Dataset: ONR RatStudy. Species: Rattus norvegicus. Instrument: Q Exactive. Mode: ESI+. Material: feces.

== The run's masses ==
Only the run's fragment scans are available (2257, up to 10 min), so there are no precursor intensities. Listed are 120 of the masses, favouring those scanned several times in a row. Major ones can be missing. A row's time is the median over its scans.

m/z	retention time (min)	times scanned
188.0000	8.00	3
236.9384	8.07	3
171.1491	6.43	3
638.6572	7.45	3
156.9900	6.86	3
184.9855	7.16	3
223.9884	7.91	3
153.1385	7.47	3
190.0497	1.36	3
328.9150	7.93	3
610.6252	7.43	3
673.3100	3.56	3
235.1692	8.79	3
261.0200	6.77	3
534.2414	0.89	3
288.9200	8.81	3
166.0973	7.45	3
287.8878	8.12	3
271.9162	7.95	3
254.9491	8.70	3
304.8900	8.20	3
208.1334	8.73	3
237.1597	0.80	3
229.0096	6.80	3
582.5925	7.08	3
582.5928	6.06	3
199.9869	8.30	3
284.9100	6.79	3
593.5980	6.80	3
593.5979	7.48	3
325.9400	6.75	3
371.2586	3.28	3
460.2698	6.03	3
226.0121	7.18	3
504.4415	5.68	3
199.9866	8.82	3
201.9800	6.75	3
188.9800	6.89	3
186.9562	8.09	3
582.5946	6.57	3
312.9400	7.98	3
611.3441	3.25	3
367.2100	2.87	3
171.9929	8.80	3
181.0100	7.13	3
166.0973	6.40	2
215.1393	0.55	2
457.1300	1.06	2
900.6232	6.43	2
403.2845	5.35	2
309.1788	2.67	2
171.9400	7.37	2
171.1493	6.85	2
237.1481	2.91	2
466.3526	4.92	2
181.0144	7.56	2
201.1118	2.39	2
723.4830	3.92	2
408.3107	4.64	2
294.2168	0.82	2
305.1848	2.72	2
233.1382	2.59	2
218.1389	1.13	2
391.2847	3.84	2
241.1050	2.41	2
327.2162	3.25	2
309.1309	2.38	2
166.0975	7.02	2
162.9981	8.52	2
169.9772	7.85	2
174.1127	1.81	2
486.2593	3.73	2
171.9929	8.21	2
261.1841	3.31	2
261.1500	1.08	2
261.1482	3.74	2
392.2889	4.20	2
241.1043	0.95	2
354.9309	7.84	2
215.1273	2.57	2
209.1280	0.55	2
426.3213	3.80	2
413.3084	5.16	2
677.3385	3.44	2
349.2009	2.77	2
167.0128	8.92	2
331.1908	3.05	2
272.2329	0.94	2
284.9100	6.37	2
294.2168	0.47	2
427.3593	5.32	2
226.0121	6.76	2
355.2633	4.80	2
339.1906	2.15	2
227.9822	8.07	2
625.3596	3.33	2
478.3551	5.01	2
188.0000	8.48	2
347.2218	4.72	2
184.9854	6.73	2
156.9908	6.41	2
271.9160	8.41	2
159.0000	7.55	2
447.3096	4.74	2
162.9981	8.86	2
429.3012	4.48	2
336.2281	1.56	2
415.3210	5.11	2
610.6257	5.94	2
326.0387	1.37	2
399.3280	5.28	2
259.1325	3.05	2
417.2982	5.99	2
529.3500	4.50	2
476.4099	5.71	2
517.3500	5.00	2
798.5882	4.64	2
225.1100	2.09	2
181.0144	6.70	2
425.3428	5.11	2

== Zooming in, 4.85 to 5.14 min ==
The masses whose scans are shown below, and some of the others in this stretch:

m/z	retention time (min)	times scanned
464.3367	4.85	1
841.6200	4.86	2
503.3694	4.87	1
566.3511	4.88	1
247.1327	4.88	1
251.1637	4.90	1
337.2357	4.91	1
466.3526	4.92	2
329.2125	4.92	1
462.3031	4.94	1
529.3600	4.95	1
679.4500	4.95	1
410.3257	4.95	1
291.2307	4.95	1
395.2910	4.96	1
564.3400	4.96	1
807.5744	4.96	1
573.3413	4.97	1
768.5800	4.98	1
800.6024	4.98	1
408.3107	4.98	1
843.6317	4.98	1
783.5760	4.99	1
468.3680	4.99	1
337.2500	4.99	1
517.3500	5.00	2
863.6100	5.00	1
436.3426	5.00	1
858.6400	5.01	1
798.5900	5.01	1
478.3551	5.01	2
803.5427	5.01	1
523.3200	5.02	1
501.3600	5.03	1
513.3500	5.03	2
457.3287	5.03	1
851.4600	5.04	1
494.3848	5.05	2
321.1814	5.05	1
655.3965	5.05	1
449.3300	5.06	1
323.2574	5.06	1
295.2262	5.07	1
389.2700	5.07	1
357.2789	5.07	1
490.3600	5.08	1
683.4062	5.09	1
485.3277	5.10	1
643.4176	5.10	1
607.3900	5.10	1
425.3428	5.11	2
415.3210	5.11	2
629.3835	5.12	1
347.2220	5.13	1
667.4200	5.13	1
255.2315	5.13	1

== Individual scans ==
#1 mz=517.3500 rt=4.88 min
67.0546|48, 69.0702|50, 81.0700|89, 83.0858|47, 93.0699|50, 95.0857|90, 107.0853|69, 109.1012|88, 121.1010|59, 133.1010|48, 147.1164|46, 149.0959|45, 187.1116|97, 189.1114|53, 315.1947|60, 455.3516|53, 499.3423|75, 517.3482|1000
Tentative composition C29H50NaO6+. This scan alone may not settle the call.
Peak assignments: 517.3482 = precursor | 499.3423 = C29H48NaO5+ | 455.3516 = C28H48NaO3+ | 315.1947 = C18H28NaO3+ | 189.1114 = C9H17O4+ | 187.1116 = C13H15O+ | 149.0959 = C10H13O+ | 147.1164 = C11H15+ | 133.1010 = C10H13+ | 109.1012 = C8H13+ | 107.0853 = C8H11+ | 95.0857 = C7H11+ | 93.0699 = C7H9+ | 83.0858 = C6H11+ | 81.0700 = C6H9+ | 69.0702 = C5H9+ | 67.0546 = C5H7+

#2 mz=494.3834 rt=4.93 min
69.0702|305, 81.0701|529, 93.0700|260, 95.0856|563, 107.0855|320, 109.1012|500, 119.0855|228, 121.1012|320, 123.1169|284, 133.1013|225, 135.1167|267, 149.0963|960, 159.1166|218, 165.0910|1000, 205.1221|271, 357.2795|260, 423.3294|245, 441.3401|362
Tentative composition C29H52NO5+. Another ion of the same compound would help confirm this.
Peak assignments: 205.1221 = C13H17O2+ | 165.0910 = C10H13O2+ | 159.1166 = C12H15+ | 149.0963 = C10H13O+ | 135.1167 = C10H15+ | 133.1013 = C10H13+ | 123.1169 = C9H15+ | 119.0855 = C9H11+ | 109.1012 = C8H13+ | 107.0855 = C8H11+ | 95.0856 = C7H11+ | 93.0700 = C7H9+ | 81.0701 = C6H9+ | 69.0702 = C5H9+

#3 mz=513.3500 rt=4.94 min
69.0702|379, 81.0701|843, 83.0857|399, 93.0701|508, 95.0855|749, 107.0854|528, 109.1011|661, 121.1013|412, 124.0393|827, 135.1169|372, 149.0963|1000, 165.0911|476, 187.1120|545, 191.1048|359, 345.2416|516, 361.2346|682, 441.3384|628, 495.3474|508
Fragments with one fitting formula: 135.1169 C10H15+, 109.1011 C8H13+, 107.0854 C8H11+, 95.0855 C7H11+, 93.0701 C7H9+, 83.0857 C6H11+, 81.0701 C6H9+, 69.0702 C5H9+.

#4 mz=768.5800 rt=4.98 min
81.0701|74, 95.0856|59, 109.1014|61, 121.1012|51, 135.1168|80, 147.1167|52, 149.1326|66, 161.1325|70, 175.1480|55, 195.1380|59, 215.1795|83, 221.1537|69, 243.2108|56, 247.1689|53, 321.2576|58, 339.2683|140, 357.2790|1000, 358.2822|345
Tentative composition C48H79O7+. What was isolated is the M+1 isotope of that ion.

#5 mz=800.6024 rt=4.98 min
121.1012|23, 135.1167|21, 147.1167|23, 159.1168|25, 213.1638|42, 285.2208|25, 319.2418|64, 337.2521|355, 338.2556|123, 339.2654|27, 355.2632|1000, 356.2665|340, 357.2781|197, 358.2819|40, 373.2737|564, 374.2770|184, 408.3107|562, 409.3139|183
Tentative composition C48H82NO8+. Another ion of the same compound would help confirm this.
Peak assignments: 408.3107 = C24H42NO4+ | 373.2737 = C24H37O3+ | 357.2781 = C24H37O2+ | 355.2632 = C24H35O2+ | 337.2521 = C24H33O+ | 319.2418 = C24H31+ | 213.1638 = C16H21+

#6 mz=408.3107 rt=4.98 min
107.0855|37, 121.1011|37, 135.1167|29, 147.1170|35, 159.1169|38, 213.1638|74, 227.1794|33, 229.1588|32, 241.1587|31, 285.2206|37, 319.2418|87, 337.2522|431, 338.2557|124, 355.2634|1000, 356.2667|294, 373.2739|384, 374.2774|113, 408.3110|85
Composition C24H42NO4+; not identified further.
Peak assignments: 408.3110 = precursor | 373.2739 = C24H37O3+ | 355.2634 = C24H35O2+ | 337.2522 = C24H33O+ | 319.2418 = C24H31+ | 213.1638 = C16H21+

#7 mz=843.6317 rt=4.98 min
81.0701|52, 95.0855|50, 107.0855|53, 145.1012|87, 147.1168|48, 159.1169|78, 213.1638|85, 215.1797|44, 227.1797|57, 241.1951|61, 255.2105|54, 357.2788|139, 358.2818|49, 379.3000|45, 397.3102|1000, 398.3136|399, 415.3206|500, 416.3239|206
Fragments with one fitting formula: 159.1169 C12H15+, 145.1012 C11H13+, 107.0855 C8H11+, 95.0855 C7H11+, 81.0701 C6H9+.

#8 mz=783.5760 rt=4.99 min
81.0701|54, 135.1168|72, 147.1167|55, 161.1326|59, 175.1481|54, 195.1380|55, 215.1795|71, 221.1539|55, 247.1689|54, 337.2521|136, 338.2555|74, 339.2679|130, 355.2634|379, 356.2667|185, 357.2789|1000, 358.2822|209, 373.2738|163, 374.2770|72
Tentatively CC(CCC(=O)O)C1CCC2C3C(O)CC4CC(OC(=O)CCC(C)C5CCC6C7C(O)CC8CC(O)CCC8(C)C7CC(O)C56C)CCC4(C)C3CCC12C or a related isomer (C48H78O8, [M+H]+).
Peak assignments: 373.2738 = C24H37O3+ | 357.2789 = C24H37O2+ | 355.2634 = C24H35O2+ | 339.2679 = C24H35O+ | 337.2521 = C24H33O+ | 247.1689 = C16H23O2+ | 221.1539 = C14H21O2+ | 215.1795 = C16H23+ | 195.1380 = C12H19O2+ | 175.1481 = C13H19+ | 161.1326 = C12H17+ | 147.1167 = C11H15+ | 135.1168 = C10H15+ | 81.0701 = C6H9+
Structure candidates for C48H78O8 [M+H]+, most likely first: CC(CCC(=O)O)C1CCC2C3C(O)CC4CC(OC(=O)CCC(C)C5CCC6C7C(O)CC8CC(O)CCC8(C)C7CC(O)C56C)CCC4(C)C3CCC12C (38%) | CC(CCC(=O)OC1CCC2(C)C(C1)CC(O)C1C2CC(O)C2(C)C(C(C)CCC(=O)O)CCC12)C1CCC2C3CCC4CC(O)CCC4(C)C3CC(O)C12C (10%) | CC(CCC(=O)OC1CCC2(C)C(C1)CC(O)C1C2CC(O)C2(C)C(C(C)CCC(=O)O)CCC12)C1CCC2C3C(O)CC4CC(O)CCC4(C)C3CCC12C (7%) | not listed (45%)

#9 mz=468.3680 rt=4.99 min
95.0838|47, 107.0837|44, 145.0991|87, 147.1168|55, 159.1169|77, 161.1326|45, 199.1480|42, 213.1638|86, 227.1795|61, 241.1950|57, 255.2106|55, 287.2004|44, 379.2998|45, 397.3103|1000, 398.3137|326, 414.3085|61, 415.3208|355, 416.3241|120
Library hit: trihydroxycholestanoic acid; C27H46O5; [M+NH4]+; C(C)(CCCC(C)C1CCC2C3C(O)CC4CC(O)CCC4(C)C3CC(O)C12C)C(=O)O.
Peak assignments: 415.3208 = C27H43O3+ | 397.3103 = C27H41O2+ | 379.2998 = C27H39O+ | 255.2106 = C19H27+ | 241.1950 = C18H25+ | 227.1795 = C17H23+ | 213.1638 = C16H21+ | 199.1480 = C15H19+ | 161.1326 = C12H17+ | 159.1169 = C12H15+ | 147.1168 = C11H15+

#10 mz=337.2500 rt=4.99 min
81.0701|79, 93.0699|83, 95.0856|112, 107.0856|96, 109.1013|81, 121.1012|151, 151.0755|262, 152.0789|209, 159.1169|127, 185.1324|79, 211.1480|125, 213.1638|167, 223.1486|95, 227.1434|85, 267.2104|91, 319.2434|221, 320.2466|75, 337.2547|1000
Fragments with one fitting formula: 159.1169 C12H15+, 109.1013 C8H13+, 107.0856 C8H11+, 95.0856 C7H11+, 93.0699 C7H9+, 81.0701 C6H9+.

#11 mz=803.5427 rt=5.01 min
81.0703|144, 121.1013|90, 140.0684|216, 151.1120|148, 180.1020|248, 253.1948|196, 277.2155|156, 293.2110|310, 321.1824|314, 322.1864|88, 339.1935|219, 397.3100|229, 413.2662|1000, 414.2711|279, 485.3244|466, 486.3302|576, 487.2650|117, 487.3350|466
Tentative composition C48H76NaO8+. This scan alone may not settle the call.
Peak assignments: 487.2650 = C26H40NaO7+ | 486.3302 = C28H47NaO5+• | 321.1824 = C20H26NaO2+ | 293.2110 = C18H29O3+ | 253.1948 = C19H25+ | 151.1120 = C10H15O+ | 81.0703 = C6H9+

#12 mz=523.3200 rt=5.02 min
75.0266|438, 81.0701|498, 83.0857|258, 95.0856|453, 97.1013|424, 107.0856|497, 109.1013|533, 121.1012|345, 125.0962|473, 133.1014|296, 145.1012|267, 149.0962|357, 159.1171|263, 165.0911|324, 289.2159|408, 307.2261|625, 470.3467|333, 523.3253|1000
Tentative composition C27H48NaO8+. This scan alone may not settle the call.
Peak assignments: 523.3253 = precursor | 289.2159 = C19H29O2+ | 165.0911 = C10H13O2+ | 159.1171 = C12H15+ | 149.0962 = C10H13O+ | 145.1012 = C11H13+ | 133.1014 = C10H13+ | 125.0962 = C8H13O+ | 109.1013 = C8H13+ | 107.0856 = C8H11+ | 97.1013 = C7H13+ | 95.0856 = C7H11+ | 83.0857 = C6H11+ | 81.0701 = C6H9+

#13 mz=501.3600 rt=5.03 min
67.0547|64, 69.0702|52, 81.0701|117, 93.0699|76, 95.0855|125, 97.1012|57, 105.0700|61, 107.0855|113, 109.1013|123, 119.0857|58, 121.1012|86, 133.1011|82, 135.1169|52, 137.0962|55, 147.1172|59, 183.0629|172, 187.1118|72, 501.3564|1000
Fragments with one fitting formula: 147.1172 C11H15+, 135.1169 C10H15+, 133.1011 C10H13+, 119.0857 C9H11+, 109.1013 C8H13+, 107.0855 C8H11+, 105.0700 C8H9+, 97.1012 C7H13+, 95.0855 C7H11+, 93.0699 C7H9+, 81.0701 C6H9+, 69.0702 C5H9+, 67.0547 C5H7+.

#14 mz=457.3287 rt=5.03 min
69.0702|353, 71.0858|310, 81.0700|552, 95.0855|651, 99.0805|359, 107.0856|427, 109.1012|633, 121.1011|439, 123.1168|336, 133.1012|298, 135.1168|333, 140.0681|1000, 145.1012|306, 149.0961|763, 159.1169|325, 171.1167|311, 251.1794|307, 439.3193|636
Tentative composition C29H45O4+. This scan alone may not settle the call.
Peak assignments: 439.3193 = C29H43O3+ | 251.1794 = C19H23+ | 171.1167 = C13H15+ | 159.1169 = C12H15+ | 149.0961 = C10H13O+ | 145.1012 = C11H13+ | 135.1168 = C10H15+ | 133.1012 = C10H13+ | 123.1168 = C9H15+ | 109.1012 = C8H13+ | 107.0856 = C8H11+ | 99.0805 = C6H11O+ | 95.0855 = C7H11+ | 81.0700 = C6H9+ | 71.0858 = C5H11+ | 69.0702 = C5H9+

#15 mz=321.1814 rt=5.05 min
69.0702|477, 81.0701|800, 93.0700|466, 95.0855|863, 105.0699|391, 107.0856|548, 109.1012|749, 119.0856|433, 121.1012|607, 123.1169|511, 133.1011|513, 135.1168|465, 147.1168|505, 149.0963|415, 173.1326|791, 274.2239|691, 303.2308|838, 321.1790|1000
Fragments with one fitting formula: 173.1326 C13H17+, 147.1168 C11H15+, 135.1168 C10H15+, 133.1011 C10H13+, 123.1169 C9H15+, 119.0856 C9H11+, 109.1012 C8H13+, 107.0856 C8H11+, 105.0699 C8H9+, 95.0855 C7H11+, 93.0700 C7H9+, 81.0701 C6H9+, 69.0702 C5H9+.

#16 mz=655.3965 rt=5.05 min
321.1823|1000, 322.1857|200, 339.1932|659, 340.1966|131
Tentative composition C40H56NaO6+.
Peak assignments: 321.1823 = C20H26NaO2+

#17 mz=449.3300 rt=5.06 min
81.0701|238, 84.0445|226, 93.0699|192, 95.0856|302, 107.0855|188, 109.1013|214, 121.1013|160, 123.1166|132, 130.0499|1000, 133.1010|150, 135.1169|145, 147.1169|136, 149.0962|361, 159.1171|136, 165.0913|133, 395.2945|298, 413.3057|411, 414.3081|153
Fragments with one fitting formula: 159.1171 C12H15+, 147.1169 C11H15+, 135.1169 C10H15+, 133.1010 C10H13+, 130.0499 C5H8NO3+, 123.1166 C9H15+, 109.1013 C8H13+, 107.0855 C8H11+, 95.0856 C7H11+, 93.0699 C7H9+, 84.0445 C4H6NO+, 81.0701 C6H9+. Possible markers: 84.0445 (glutamate or glutamine fragment).

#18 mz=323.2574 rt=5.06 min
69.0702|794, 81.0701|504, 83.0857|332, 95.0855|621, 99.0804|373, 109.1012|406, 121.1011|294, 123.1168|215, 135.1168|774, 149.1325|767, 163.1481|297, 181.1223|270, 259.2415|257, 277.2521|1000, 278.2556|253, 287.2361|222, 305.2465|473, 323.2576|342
C20H35O3+; most likely C20H34O3 as [M+H]+. No structure assigned.
Peak assignments: 323.2576 = precursor | 305.2465 = C20H33O2+ | 287.2361 = C20H31O+ | 277.2521 = C19H33O+ | 259.2415 = C19H31+ | 181.1223 = C11H17O2+ | 163.1481 = C12H19+ | 149.1325 = C11H17+ | 135.1168 = C10H15+ | 123.1168 = C9H15+ | 109.1012 = C8H13+ | 99.0804 = C6H11O+ | 95.0855 = C7H11+ | 83.0857 = C6H11+ | 81.0701 = C6H9+ | 69.0702 = C5H9+
Structure candidates for C20H34O3 [M+H]+, most likely first: Imbricatolic Acid, C=C1CCC2C(C)(C(=O)O)CCCC2(C)C1CCC(C)CCO (13%) | not listed (87%)

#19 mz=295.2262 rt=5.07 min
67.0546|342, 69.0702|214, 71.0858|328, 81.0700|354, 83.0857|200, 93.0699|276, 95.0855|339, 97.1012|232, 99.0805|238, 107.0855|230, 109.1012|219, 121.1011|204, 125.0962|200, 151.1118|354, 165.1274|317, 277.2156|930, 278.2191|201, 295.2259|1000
Composition C18H31O3+; not identified further.
Peak assignments: 295.2259 = precursor | 277.2156 = C18H29O2+ | 165.1274 = C11H17O+ | 151.1118 = C10H15O+ | 125.0962 = C8H13O+ | 109.1012 = C8H13+ | 107.0855 = C8H11+ | 99.0805 = C6H11O+ | 97.1012 = C7H13+ | 95.0855 = C7H11+ | 93.0699 = C7H9+ | 83.0857 = C6H11+ | 81.0700 = C6H9+ | 71.0858 = C5H11+ | 69.0702 = C5H9+ | 67.0546 = C5H7+

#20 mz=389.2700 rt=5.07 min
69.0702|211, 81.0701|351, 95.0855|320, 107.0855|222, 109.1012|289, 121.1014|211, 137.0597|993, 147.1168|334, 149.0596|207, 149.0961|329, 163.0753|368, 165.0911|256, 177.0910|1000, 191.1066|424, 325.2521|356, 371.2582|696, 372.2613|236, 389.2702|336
Composition C24H37O4+; not identified further.
Peak assignments: 389.2702 = precursor | 371.2582 = C24H35O3+ | 325.2521 = C23H33O+ | 191.1066 = C12H15O2+ | 177.0910 = C11H13O2+ | 165.0911 = C10H13O2+ | 163.0753 = C10H11O2+ | 149.0961 = C10H13O+ | 149.0596 = C9H9O2+ | 147.1168 = C11H15+ | 137.0597 = C8H9O2+ | 109.1012 = C8H13+ | 107.0855 = C8H11+ | 95.0855 = C7H11+ | 81.0701 = C6H9+ | 69.0702 = C5H9+

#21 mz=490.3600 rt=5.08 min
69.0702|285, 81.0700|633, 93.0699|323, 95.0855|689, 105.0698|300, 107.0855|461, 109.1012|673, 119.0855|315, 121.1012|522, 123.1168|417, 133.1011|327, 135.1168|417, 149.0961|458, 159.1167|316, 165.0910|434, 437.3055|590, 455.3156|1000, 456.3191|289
Fragments with one fitting formula: 159.1167 C12H15+, 135.1168 C10H15+, 133.1011 C10H13+, 123.1168 C9H15+, 119.0855 C9H11+, 109.1012 C8H13+, 107.0855 C8H11+, 105.0698 C8H9+, 95.0855 C7H11+, 93.0699 C7H9+, 81.0700 C6H9+, 69.0702 C5H9+.

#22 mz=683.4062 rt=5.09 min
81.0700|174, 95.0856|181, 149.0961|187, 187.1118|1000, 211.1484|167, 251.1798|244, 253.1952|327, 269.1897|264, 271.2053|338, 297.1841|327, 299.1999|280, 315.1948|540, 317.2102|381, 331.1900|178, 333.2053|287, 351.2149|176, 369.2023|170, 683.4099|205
Fragments with one fitting formula: 95.0856 C7H11+, 81.0700 C6H9+. Formula candidates: C40H60O7P+, score 0.09.

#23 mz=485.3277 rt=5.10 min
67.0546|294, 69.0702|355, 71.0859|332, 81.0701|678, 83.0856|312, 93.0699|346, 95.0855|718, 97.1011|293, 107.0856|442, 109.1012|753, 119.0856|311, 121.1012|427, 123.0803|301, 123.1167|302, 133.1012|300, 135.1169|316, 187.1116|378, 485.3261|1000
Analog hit: alisol A 24-acetate | CC(=O)OC(C(O)CC(C)C1=C2CC(O)C3C4(C)CCC(=O)C(C)(C)C4CCC3(C)C2(C)CC1)C(C)(C)O | [M+H-H2O]+ | delta -30.0470 | -C2H6. That gives C30H45O5+. Treat the relationship as a lead only.
Peak assignments: 485.3261 = precursor | 135.1169 = C10H15+ | 133.1012 = C10H13+ | 123.1167 = C9H15+ | 123.0803 = C8H11O+ | 119.0856 = C9H11+ | 109.1012 = C8H13+ | 107.0856 = C8H11+ | 95.0855 = C7H11+ | 93.0699 = C7H9+ | 81.0701 = C6H9+ | 69.0702 = C5H9+ | 67.0546 = C5H7+

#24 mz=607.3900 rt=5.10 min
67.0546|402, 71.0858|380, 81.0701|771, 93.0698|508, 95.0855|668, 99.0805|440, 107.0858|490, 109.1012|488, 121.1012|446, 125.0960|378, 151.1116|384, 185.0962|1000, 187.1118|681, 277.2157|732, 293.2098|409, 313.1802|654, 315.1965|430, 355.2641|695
Fragments with one fitting formula: 109.1012 C8H13+, 107.0858 C8H11+, 95.0855 C7H11+, 93.0698 C7H9+, 81.0701 C6H9+, 71.0858 C5H11+, 67.0546 C5H7+. Formula candidates: C38H56O4P+, score 0.11.

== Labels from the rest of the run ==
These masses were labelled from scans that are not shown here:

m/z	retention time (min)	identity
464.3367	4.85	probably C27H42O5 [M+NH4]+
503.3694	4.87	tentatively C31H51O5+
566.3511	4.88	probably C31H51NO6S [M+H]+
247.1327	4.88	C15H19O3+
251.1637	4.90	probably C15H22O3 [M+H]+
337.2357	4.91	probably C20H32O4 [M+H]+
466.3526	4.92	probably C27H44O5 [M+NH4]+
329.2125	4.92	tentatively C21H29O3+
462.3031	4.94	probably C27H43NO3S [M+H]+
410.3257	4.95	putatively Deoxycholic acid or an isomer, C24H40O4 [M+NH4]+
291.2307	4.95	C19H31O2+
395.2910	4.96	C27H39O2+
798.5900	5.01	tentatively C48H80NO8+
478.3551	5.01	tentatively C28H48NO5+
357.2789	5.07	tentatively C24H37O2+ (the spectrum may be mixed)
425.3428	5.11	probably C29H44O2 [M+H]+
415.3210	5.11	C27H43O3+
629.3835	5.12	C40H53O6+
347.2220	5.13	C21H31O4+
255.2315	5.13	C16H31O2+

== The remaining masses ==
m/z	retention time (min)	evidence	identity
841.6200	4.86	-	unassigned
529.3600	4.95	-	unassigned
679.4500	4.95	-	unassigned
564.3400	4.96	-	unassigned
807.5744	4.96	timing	probably [2M+Na]+ of the molecule that gives 410.3257 (putatively Deoxycholic acid or an isomer)
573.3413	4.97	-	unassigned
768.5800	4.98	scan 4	perhaps an isotope peak of C48H79O7+
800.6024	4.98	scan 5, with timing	probably [M+NH4]+ of the molecule that gives 783.5760 (C48H78O8)
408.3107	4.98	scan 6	C24H42NO4+
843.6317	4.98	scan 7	unassigned
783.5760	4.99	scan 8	tentatively CC(CCC(=O)O)C1CCC2C3C(O)CC4CC(OC(=O)CCC(C)C5CCC6C7C(O)CC8CC(O)CCC8(C)C7CC(O)C56C)CCC4(C)C3CCC12C or an isomer, C48H78O8 [M+H]+
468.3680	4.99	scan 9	putatively trihydroxycholestanoic acid, C27H46O5 [M+NH4]+
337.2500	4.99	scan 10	unassigned
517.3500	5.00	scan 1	tentatively C29H50NaO6+
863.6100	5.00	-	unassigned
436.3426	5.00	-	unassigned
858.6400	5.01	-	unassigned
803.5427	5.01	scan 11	tentatively C48H76NaO8+
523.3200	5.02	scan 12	tentatively C27H48NaO8+
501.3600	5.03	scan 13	unassigned
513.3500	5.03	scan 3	unassigned
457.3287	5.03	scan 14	tentatively C29H45O4+
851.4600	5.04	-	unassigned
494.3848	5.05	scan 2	tentatively C29H52NO5+
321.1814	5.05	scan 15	unassigned
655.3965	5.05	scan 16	tentatively C40H56NaO6+
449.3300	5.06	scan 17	unassigned
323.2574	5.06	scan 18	probably C20H34O3 [M+H]+
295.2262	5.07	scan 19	C18H31O3+
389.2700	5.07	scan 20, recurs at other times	C24H37O4+ (perhaps background, or a peak's tail)
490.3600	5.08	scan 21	unassigned
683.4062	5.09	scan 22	unassigned
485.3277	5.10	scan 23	C30H45O5+
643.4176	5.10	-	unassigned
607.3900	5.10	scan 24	unassigned
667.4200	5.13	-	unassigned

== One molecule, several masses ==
- At 4.95 min, 2 masses probably come from one molecule, putatively Deoxycholic acid or an isomer (C24H40O4): 410.3257 [M+NH4]+ and 807.5744 [2M+Na]+.
- At 4.99 min, 2 masses probably come from one molecule, tentatively CC(CCC(=O)O)C1CCC2C3C(O)CC4CC(OC(=O)CCC(C)C5CCC6C7C(O)CC8CC(O)CCC8(C)C7CC(O)C56C)CCC4(C)C3CCC12C or an isomer (C48H78O8): 783.5760 [M+H]+ and 800.6024 [M+NH4]+.